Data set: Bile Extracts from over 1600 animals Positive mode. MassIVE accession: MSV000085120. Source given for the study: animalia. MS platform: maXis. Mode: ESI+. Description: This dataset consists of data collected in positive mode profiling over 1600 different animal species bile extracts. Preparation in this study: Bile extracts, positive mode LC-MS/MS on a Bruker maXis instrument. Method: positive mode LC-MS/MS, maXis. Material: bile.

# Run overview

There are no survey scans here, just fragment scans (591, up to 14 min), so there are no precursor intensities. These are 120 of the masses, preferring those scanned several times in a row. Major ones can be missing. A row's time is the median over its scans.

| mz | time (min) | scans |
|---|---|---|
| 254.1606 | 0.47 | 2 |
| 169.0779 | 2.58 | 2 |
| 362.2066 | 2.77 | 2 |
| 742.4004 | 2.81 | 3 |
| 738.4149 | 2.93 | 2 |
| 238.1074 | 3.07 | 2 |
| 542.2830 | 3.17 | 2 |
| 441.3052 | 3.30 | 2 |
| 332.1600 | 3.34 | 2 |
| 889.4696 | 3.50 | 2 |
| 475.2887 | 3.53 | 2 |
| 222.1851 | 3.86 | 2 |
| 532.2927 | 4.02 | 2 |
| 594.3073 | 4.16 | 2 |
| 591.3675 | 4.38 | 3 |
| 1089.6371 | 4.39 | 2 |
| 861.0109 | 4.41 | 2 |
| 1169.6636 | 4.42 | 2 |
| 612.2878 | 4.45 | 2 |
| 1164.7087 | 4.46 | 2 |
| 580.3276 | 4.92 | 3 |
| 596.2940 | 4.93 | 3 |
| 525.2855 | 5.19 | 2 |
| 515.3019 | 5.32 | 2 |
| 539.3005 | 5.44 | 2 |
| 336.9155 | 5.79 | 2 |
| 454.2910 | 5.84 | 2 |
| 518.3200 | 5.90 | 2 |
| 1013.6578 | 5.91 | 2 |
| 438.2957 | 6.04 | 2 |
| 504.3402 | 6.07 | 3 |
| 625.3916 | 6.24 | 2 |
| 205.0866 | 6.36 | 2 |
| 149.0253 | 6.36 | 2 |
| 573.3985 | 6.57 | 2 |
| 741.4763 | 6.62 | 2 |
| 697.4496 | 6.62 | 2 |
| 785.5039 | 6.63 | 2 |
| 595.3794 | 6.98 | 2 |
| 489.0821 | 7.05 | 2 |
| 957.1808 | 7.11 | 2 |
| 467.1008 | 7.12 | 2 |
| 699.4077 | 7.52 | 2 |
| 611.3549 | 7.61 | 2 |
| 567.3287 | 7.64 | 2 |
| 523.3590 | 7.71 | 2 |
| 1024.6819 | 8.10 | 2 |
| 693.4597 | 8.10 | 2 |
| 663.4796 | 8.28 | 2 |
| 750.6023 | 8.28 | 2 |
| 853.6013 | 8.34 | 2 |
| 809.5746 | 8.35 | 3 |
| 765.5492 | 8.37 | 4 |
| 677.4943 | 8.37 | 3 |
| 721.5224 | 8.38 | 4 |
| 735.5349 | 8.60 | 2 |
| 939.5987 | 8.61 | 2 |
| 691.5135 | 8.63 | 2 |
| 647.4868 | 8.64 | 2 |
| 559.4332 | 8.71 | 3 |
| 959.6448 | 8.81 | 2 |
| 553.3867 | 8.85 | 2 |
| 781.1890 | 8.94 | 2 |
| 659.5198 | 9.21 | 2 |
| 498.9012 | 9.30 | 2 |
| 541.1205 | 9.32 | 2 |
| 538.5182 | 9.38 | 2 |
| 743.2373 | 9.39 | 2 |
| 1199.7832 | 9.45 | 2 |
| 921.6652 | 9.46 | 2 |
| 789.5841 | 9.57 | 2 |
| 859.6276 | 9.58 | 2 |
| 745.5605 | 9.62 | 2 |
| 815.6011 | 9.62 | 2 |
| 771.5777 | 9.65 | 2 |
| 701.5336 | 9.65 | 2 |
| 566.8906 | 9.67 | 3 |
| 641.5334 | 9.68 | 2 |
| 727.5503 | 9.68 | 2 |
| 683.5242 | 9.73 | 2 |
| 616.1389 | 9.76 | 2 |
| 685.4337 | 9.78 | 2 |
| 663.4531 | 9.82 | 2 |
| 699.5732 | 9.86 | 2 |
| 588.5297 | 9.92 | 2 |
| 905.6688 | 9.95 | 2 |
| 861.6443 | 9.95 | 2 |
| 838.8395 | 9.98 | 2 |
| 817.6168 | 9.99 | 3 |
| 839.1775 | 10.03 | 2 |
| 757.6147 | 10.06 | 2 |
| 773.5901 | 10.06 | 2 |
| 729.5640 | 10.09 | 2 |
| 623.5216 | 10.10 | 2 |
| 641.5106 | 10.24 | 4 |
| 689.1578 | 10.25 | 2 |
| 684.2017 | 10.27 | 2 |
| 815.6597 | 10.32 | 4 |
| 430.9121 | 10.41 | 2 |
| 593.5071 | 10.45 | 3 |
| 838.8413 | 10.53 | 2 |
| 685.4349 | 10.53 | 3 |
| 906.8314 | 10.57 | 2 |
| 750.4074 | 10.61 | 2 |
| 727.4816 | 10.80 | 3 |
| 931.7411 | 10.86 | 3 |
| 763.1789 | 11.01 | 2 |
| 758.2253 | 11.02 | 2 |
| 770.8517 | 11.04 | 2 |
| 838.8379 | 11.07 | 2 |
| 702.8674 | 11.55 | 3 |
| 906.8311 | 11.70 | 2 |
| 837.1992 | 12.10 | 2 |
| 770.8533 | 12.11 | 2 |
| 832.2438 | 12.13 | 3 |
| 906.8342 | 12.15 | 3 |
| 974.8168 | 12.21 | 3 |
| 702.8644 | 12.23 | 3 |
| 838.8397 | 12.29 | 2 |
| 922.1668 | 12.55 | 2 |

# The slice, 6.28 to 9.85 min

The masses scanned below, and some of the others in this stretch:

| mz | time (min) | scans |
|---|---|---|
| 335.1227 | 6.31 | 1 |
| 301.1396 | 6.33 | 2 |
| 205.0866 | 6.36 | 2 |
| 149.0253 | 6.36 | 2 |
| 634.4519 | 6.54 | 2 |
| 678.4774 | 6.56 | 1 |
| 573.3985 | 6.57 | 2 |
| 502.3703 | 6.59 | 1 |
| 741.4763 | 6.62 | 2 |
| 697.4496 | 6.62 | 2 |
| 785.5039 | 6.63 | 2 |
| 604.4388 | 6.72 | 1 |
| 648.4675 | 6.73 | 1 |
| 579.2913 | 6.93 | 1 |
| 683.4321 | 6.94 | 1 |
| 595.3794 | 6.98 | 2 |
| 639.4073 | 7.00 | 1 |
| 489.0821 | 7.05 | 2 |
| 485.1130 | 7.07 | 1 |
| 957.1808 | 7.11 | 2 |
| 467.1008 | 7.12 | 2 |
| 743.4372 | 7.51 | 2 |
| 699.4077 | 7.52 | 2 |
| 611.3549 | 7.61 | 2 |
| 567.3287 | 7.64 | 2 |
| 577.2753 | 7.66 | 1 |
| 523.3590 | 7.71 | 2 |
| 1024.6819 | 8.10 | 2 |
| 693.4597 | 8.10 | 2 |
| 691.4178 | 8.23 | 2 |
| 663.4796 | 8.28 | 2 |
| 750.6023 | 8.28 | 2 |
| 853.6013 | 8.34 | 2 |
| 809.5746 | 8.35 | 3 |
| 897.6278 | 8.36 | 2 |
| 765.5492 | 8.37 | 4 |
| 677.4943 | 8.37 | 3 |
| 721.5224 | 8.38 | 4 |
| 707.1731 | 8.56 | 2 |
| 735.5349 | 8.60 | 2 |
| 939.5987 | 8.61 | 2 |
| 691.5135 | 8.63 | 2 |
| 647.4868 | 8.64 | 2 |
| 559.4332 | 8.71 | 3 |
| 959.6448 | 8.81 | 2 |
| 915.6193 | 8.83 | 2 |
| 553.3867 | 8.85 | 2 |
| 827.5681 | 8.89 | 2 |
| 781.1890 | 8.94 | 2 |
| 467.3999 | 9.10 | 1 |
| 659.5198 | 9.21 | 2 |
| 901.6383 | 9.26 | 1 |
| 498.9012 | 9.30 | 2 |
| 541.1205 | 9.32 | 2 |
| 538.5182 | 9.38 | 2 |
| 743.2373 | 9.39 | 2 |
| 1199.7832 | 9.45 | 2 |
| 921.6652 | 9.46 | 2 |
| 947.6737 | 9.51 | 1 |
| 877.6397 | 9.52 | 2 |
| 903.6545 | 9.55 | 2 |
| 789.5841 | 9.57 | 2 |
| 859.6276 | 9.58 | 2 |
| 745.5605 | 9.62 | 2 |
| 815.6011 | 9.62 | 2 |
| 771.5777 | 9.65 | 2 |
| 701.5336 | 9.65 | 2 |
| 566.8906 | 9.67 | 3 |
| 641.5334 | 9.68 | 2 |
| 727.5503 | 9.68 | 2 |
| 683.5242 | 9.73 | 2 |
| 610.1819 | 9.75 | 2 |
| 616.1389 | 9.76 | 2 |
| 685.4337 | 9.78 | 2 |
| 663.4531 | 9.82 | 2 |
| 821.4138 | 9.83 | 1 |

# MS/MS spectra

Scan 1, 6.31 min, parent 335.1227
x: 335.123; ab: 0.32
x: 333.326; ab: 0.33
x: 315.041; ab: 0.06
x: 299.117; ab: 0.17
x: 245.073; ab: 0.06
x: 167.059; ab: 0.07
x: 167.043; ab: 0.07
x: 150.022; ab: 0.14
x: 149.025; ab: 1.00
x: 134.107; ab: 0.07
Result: Best ion formula, uncertain: C19H20NaO4+. Another ion of the same compound would help confirm this.

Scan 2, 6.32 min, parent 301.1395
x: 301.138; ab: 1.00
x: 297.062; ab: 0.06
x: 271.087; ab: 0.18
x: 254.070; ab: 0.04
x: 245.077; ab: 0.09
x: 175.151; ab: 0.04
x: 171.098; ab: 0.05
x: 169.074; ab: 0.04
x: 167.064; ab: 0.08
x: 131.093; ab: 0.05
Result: Best ion formula, uncertain: C16H22NaO4+. This scan alone may not settle the call.

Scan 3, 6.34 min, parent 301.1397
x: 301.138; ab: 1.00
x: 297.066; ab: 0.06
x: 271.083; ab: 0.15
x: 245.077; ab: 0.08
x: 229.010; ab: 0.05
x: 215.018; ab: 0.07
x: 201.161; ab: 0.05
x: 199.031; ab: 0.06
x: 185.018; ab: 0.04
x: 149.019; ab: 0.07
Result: Best ion formula, uncertain: C16H22NaO4+. This scan alone may not settle the call.

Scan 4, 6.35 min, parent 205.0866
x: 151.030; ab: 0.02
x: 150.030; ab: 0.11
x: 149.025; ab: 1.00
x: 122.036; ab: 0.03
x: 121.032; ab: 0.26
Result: Ion formula C12H13O3+; adduct and structure open. This scan alone may not settle the call. Much of the strong signal is not assigned to this ion.

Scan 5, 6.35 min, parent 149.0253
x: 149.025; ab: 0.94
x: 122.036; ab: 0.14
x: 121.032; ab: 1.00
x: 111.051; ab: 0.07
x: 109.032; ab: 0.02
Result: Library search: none. Formula candidates: C5H9O3S+ 0.20.

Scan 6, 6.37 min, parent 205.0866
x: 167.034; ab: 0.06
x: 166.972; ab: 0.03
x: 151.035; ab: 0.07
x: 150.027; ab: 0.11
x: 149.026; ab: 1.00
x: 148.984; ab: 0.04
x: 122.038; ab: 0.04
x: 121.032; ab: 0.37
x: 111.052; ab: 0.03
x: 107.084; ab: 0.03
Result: Ion formula C12H13O3+; adduct and structure open. This scan alone may not settle the call. Much of the strong signal is not assigned to this ion.

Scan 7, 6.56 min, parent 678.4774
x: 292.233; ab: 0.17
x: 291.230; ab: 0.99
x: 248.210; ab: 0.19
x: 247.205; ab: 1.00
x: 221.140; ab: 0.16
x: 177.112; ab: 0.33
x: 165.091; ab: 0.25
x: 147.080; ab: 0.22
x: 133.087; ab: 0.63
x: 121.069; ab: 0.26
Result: Tentatively CCCCCCCCCc1ccc(OCCOCCOCCOCCOCCOCCOCCOCCOCCOCCO)cc1 or a related isomer (C35H64O11, [M+NH4]+). Estimated probability 0.50.
Ranked candidates for C35H64O11 [M+NH4]+:
- CCCCCCCCCc1ccc(OCCOCCOCCOCCOCCOCCOCCOCCOCCOCCO)cc1: 27%
- CCCCCCC(C)(C)c1ccc(OCCOCCOCCOCCOCCOCCOCCOCCOCCOCCO)cc1: 16%
- CC(C)CC(C)CC(C)c1ccc(OCCOCCOCCOCCOCCOCCOCCOCCOCCOCCO)cc1: 4%
- not listed: 53%
Peak assignments:
- 133.087: C6H13O3+
- 147.080: C10H11O+
- 165.091: C10H13O2+
- 177.112: C8H17O4+
- 247.205: C17H27O+
- 291.230: C19H31O2+

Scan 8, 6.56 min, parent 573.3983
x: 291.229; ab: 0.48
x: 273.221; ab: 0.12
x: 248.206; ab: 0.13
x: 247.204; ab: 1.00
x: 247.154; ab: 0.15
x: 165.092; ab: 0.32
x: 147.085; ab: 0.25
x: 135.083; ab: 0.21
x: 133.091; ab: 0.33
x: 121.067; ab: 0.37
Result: Best ion formula, uncertain: C31H57O9+. Another ion of the same compound would help confirm this. Estimated probability 0.71.
Peak assignments:
- 165.092: C10H13O2+
- 247.154: C12H23O5+
- 247.204: C17H27O+
- 273.221: C19H29O+
- 291.229: C19H31O2+

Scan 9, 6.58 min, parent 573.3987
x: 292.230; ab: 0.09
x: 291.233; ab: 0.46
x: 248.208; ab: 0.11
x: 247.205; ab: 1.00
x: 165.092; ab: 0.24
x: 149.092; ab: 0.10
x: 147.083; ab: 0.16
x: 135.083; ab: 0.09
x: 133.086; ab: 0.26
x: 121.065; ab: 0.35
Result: Best ion formula, uncertain: C31H57O9+. Estimated probability 0.61.
Ranked candidates for C31H56O9 [M+H]+:
- CCCCCCCCCc1ccc(OCCOCCOCCOCCOCCOCCOCCOCCO)cc1: 20%
- not listed: 80%
Peak assignments:
- 121.065: C8H9O+
- 247.205: C17H27O+
- 291.233: C19H31O2+

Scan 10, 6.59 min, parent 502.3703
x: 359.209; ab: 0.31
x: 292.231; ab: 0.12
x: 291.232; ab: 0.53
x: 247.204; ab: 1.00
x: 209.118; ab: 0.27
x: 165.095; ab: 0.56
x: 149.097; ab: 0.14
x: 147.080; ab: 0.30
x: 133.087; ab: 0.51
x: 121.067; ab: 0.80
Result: Tentatively CCCCCCCCCc1ccc(OCCOCCOCCOCCOCCOCCO)cc1 or a related isomer (C27H48O7, [M+NH4]+). Estimated probability 0.51. Class: Benzene and substituted derivatives.
Ranked candidates for C27H48O7 [M+NH4]+:
- CCCCCCCCCc1ccc(OCCOCCOCCOCCOCCOCCO)cc1: 37%
- CCCCCCC(C)(C)c1ccc(OCCOCCOCCOCCOCCOCCO)cc1: 29%
- CCC(C)CCC(CC)c1ccc(OCCOCCOCCOCCOCCOCCO)cc1: 4%
- not listed: 30%
Peak assignments:
- 147.080: C10H11O+
- 149.097: C10H13O+
- 209.118: C12H17O3+
- 247.204: C17H27O+
- 359.209: C18H31O7+

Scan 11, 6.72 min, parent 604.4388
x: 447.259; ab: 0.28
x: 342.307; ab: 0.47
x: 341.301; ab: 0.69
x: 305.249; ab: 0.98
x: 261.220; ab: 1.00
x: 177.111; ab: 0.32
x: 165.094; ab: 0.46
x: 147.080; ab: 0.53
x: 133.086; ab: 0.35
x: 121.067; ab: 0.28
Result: Best ion formula, uncertain: C32H62NO9+. This scan alone may not settle the call. Estimated probability 0.89.
Peak assignments:
- 147.080: C10H11O+
- 261.220: C18H29O+
- 305.249: C20H33O2+
- 341.301: C21H41O3+
- 447.259: C22H39O9+

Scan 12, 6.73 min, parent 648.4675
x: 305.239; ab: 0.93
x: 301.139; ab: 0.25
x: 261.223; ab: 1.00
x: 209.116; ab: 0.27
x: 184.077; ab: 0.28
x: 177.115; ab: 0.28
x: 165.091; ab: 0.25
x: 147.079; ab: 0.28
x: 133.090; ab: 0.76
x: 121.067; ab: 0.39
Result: Ion formula C34H66NO10+; adduct and structure open. This scan alone may not settle the call. Estimated probability 0.94.
Peak assignments:
- 165.091: C10H13O2+
- 184.077: C12H10NO+
- 209.116: C12H17O3+
- 261.223: C18H29O+

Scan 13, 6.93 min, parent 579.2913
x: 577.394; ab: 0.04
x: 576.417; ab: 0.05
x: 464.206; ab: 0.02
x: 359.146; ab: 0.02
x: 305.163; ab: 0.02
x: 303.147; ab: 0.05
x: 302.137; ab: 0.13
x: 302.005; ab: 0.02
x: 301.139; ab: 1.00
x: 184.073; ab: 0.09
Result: Best ion formula, uncertain: C32H44NaO8+. Estimated probability 0.86.
Peak assignments:
- 301.139: C16H22NaO4+

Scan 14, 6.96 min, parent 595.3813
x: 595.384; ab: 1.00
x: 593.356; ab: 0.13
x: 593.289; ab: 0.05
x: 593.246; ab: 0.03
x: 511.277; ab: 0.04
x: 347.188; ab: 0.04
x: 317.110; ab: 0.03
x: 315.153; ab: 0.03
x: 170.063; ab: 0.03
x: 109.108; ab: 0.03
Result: Best ion formula, uncertain: C31H56NaO9+. Another ion of the same compound would help confirm this.

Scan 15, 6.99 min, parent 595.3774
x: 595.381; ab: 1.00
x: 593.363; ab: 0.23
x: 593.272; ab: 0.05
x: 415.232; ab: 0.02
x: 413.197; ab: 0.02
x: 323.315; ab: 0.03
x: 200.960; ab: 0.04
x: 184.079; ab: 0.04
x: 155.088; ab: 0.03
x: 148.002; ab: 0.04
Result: Best ion formula, uncertain: C31H56NaO9+. Another ion of the same compound would help confirm this.

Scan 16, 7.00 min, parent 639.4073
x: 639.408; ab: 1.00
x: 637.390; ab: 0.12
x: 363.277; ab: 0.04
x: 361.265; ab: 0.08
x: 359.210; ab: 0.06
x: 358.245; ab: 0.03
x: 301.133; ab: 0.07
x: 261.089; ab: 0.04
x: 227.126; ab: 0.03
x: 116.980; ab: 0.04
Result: Ion formula C33H60NaO10+; adduct and structure open. Another ion of the same compound would help confirm this.

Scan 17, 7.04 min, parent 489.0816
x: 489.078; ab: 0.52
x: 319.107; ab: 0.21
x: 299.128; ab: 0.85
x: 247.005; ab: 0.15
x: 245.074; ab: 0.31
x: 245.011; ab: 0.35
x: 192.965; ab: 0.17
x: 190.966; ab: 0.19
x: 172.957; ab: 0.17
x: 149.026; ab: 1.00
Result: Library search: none. Formula candidates: C13H23N4O12P2+ 0.09.

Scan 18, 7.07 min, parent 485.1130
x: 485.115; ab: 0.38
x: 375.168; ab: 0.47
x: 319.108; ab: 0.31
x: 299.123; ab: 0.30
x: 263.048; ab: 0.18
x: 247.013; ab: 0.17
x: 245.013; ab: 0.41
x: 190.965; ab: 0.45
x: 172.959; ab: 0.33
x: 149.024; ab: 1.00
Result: Best ion formula, uncertain: C23H21F3N2NaO3S+. Another ion of the same compound would help confirm this. Estimated probability 0.51.
Peak assignments:
- 172.959: C3F2N2NaOS+
- 485.115: C23H21F3N2NaO3S+ (precursor)

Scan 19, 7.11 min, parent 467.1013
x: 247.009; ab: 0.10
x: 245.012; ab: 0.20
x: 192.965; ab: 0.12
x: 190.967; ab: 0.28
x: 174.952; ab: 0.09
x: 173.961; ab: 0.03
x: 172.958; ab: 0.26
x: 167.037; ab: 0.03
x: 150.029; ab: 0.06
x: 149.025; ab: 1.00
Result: Ion formula C23H25Cl2O6+; adduct and structure open. Another ion of the same compound would help confirm this. Much of the strong signal is not assigned to this ion.

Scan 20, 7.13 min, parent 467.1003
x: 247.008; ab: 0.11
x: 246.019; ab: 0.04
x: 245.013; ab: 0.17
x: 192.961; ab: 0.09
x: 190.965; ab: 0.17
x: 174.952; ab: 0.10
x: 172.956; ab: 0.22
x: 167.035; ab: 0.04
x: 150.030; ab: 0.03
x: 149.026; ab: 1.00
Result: Ion formula C23H25Cl2O6+; adduct and structure open. Another ion of the same compound would help confirm this. Much of the strong signal is not assigned to this ion.

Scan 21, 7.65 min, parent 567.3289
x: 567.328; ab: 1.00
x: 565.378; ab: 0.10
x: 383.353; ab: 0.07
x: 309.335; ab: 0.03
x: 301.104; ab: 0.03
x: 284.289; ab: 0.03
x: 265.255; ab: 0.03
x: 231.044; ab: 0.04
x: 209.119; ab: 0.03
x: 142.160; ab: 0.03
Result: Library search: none. No formula scored well. Fragments with one fitting formula: 142.160 C9H20N+.

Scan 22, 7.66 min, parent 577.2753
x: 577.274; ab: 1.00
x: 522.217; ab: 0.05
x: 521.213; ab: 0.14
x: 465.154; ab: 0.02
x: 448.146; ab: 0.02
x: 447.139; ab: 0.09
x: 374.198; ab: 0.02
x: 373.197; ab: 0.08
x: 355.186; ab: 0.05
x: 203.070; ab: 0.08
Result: C32H42NaO8+; most likely C32H42O8 as [M+Na]+. No structure assigned. Estimated probability 0.93.
Peak assignments:
- 203.070: C12H11O3+
- 355.186: C20H28NaO4+
- 447.139: C24H24NaO7+
- 465.154: C24H26NaO8+
- 521.213: C28H34NaO8+
- 577.274: C32H42NaO8+ (precursor)

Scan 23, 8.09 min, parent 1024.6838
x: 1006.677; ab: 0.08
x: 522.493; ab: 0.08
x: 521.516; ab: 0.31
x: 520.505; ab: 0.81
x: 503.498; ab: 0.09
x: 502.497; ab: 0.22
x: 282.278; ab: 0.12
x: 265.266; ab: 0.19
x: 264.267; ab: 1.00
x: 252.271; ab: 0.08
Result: C52H98NO18+; most likely C52H97NO18 as [M+H]+. No structure assigned. Estimated probability 0.92. Class: Sphingolipids. This scan alone may not settle the call.
Ranked candidates for C52H97NO18 [M+H]+:
- CCCCCCCCCCCCCC=CC(O)C(COC1OC(CO)C(OC2OC(CO)C(OC3OC(CO)C(O)C(O)C3O)C(O)C2O)C(O)C1O)NC(=O)CCCCCCCCCCCCCCC: 18%
- iGb3Cer d18:1/16:0, CCCCCCCCCCCCCC=CC(O)C(COC1OC(CO)C(OC2OC(CO)C(O)C(OC3OC(CO)C(O)C(O)C3O)C2O)C(O)C1O)NC(=O)CCCCCCCCCCCCCCC: 9%
- CCCCCCCCCCCCCC=CC(O)C(COC1OC(COC2OC(COC3OC(CO)C(O)C(O)C3O)C(O)C(O)C2O)C(O)C(O)C1O)NC(=O)CCCCCCCCCCCCCCC: 6%
- not listed: 67%
Peak assignments:
- 264.267: C18H34N+
- 282.278: C18H36NO+
- 502.497: C34H64NO+

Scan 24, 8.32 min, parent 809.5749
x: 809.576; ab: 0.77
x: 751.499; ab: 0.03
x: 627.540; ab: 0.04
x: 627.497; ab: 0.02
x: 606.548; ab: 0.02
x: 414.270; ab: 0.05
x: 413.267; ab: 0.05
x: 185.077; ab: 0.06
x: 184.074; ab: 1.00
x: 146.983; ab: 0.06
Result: Best ion formula, uncertain: C45H82N2O8P+. This scan alone may not settle the call. Estimated probability 0.65.
Peak assignments:
- 146.983: C4H4O4P+
- 809.576: C45H82N2O8P+ (precursor)

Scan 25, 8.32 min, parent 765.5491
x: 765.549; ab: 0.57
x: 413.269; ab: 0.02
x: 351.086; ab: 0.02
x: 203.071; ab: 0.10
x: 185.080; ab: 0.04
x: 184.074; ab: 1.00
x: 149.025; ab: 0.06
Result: Tentatively the lipid SM 38:6;O3 (C43H77N2O7P, [M+H]+). This scan alone may not settle the call. Estimated probability 0.53.

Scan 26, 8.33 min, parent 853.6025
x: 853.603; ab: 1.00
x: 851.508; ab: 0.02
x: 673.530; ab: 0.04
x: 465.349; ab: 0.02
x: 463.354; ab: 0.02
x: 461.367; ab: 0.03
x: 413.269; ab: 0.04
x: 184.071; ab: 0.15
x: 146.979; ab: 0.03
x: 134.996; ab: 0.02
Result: Best ion formula, uncertain: C47H86N2O9P+. Estimated probability 0.59.
Peak assignments:
- 134.996: C2H4N2O3P+
- 853.603: C47H86N2O9P+ (precursor)

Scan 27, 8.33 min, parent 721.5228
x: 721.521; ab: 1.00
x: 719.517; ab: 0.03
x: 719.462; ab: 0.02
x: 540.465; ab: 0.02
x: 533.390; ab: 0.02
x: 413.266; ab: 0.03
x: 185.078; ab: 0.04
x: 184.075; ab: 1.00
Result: Best ion formula, uncertain: C41H74N2O6P+. This scan alone may not settle the call. Estimated probability 0.68.

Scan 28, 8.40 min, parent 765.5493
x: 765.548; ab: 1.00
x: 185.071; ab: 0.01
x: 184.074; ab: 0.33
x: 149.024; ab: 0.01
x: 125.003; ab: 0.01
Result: Tentatively the lipid SM 38:6;O3 (C43H77N2O7P, [M+H]+). This scan alone may not settle the call. Estimated probability 0.58.
Peak assignments:
- 184.074: C5H15NO4P+
- 765.548: C43H78N2O7P+ (precursor)

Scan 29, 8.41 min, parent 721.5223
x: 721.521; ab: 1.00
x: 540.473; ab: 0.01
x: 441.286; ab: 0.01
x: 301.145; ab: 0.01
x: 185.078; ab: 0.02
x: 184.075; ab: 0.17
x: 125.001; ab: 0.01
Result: Tentatively the lipid SM 36:6;O2 (C41H73N2O6P, [M+H]+). This scan alone may not settle the call. Estimated probability 0.65.
Peak assignments:
- 125.001: C2H6O4P+
- 184.075: C12H10NO+
- 441.286: C23H42N2O4P+
- 721.521: C41H74N2O6P+ (precursor)

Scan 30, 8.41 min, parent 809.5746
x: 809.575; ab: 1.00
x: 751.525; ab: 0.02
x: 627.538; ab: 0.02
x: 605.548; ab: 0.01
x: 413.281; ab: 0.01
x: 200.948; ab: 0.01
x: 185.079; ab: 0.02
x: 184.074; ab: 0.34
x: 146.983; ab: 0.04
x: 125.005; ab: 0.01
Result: Best ion formula, uncertain: C45H82N2O8P+. This scan alone may not settle the call. Estimated probability 0.72.
Peak assignments:
- 146.983: C4H4O4P+
- 751.525: C43H76O8P+
- 809.575: C45H82N2O8P+ (precursor)

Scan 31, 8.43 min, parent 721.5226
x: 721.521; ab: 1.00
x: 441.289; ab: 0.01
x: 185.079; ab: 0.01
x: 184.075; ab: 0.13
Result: C41H74N2O6P+; most likely C41H73N2O6P as [M+H]+. No structure assigned. Estimated probability 0.78.
Peak assignments:
- 184.075: C12H10NO+
- 441.289: C23H42N2O4P+
- 721.521: C41H74N2O6P+ (precursor)

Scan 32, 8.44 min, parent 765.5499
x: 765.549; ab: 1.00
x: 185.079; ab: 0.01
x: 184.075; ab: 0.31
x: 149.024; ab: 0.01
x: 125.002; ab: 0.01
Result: Tentatively the lipid SM 38:6;O3 (C43H77N2O7P, [M+H]+). This scan alone may not settle the call. Estimated probability 0.60.

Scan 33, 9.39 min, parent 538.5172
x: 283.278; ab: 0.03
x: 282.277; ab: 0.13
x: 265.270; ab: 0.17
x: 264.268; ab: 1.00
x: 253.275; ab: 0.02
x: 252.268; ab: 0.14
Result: Level 3: Cer 18:1;O2/16:0 | C34H67NO3 | [M+H]+.
Peak assignments:
- 252.268: C17H34N+
- 264.268: C18H34N+
- 282.277: C18H36NO+

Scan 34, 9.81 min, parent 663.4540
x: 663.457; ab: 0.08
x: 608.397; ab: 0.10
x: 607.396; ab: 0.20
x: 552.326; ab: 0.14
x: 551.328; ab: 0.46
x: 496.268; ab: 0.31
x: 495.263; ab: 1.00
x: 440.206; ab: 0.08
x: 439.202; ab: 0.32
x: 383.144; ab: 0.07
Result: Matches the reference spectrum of Tris(2,4-di-tert-butylphenyl)phosphate. Formula C42H63O4P, ion [M+H]+, structure CC(C)(C)c1ccc(OP(=O)(Oc2ccc(C(C)(C)C)cc2C(C)(C)C)Oc2ccc(C(C)(C)C)cc2C(C)(C)C)c(C(C)(C)C)c1. A positional isomer or stereoisomer could give the same spectrum. Class: Organic acids and derivatives / Organic phosphoric acids and derivatives.
Peak assignments:
- 383.144: C22H24O4P+
- 439.202: C26H32O4P+
- 495.263: C30H40O4P+
- 551.328: C34H48O4P+
- 663.457: C42H64O4P+ (precursor)

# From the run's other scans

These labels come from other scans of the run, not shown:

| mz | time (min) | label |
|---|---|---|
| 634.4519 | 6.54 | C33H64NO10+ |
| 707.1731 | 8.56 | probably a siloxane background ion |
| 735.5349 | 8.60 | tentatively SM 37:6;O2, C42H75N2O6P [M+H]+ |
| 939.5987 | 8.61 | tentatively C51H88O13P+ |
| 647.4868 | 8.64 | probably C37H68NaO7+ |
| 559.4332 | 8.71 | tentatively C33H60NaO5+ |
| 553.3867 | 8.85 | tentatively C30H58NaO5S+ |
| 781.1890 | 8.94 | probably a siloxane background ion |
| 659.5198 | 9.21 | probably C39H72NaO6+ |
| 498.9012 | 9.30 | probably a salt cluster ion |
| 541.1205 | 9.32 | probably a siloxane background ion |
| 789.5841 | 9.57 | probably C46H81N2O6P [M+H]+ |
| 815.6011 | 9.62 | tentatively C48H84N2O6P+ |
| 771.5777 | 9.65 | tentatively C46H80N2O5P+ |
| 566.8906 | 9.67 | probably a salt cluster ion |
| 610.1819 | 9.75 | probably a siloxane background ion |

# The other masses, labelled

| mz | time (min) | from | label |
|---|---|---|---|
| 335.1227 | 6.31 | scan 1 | tentatively C19H20NaO4+ |
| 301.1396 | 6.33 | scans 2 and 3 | tentatively C16H22NaO4+ |
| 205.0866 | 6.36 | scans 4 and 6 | probably C12H13O3+ (the spectrum may be mixed) |
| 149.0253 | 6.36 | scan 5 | unlabelled |
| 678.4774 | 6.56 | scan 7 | tentatively CCCCCCCCCc1ccc(OCCOCCOCCOCCOCCOCCOCCOCCOCCOCCO)cc1 or an isomer, C35H64O11 [M+NH4]+, usually a lab contaminant |
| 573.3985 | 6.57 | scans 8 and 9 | tentatively C31H57O9+ |
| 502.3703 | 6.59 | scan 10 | tentatively CCCCCCCCCc1ccc(OCCOCCOCCOCCOCCOCCO)cc1 or an isomer, C27H48O7 [M+NH4]+, usually a lab contaminant |
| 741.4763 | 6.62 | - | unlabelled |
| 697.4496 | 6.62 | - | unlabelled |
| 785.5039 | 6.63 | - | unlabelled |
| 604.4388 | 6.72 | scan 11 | tentatively C32H62NO9+ |
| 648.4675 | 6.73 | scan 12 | probably C34H66NO10+ |
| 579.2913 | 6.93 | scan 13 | tentatively C32H44NaO8+ |
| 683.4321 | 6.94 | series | likely an ethoxylated polymer, in a series 44.026 Da apart in neutral mass |
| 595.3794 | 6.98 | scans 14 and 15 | tentatively C31H56NaO9+, in a PEG-type series, so probably a contaminant |
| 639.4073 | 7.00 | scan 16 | probably C33H60NaO10+, in a PEG-type series, so probably a contaminant |
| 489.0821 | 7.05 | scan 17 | unlabelled |
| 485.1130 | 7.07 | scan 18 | tentatively C23H21F3N2NaO3S+ |
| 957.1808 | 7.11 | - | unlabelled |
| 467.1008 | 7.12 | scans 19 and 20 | probably C23H25Cl2O6+ (the spectrum may be mixed) |
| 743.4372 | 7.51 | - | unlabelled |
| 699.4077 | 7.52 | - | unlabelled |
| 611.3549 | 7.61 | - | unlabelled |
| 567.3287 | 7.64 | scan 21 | unlabelled |
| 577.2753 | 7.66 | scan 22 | probably C32H42O8 [M+Na]+ |
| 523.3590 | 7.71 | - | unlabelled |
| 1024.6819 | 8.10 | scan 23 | probably C52H97NO18 [M+H]+ |
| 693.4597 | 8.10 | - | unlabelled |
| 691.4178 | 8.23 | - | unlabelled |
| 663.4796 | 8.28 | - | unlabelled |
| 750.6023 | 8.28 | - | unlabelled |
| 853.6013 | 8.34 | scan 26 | tentatively C47H86N2O9P+ |
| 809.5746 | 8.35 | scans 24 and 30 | tentatively C45H82N2O8P+ |
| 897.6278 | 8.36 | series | likely an ethoxylated polymer, in a series 44.026 Da apart in neutral mass |
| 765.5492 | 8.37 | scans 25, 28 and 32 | tentatively SM 38:6;O3, C43H77N2O7P [M+H]+ |
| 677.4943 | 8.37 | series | likely an ethoxylated polymer, in a series 44.026 Da apart in neutral mass |
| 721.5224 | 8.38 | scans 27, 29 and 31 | tentatively SM 36:6;O2, C41H73N2O6P [M+H]+ |
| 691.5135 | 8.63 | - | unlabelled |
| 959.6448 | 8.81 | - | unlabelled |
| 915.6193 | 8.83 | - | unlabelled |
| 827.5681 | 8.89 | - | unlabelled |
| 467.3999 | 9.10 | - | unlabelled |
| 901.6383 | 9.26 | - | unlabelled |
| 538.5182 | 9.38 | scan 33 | Cer 18:1;O2/16:0, C34H67NO3 [M+H]+ |
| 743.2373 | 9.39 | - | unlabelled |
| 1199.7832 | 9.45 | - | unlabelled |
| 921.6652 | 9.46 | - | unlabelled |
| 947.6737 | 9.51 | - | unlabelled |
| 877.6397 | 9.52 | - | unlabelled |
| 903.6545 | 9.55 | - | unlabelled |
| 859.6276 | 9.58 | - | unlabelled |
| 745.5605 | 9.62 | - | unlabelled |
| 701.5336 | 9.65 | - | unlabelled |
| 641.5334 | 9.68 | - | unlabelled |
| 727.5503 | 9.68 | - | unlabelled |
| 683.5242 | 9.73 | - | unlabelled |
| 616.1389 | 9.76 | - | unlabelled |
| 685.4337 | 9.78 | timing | probably [M+Na]+ of the molecule that gives 663.4531 (putatively Tris(2,4-di-tert-butylphenyl)phosphate), usually a lab contaminant |
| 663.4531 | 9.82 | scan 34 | putatively Tris(2,4-di-tert-butylphenyl)phosphate, C42H63O4P [M+H]+, usually a lab contaminant |
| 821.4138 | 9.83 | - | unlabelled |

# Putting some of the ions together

- At 9.82 min, 2 masses probably come from one molecule, putatively Tris(2,4-di-tert-butylphenyl)phosphate (C42H63O4P), usually a lab contaminant: 663.4531 [M+H]+ and 685.4337 [M+Na]+.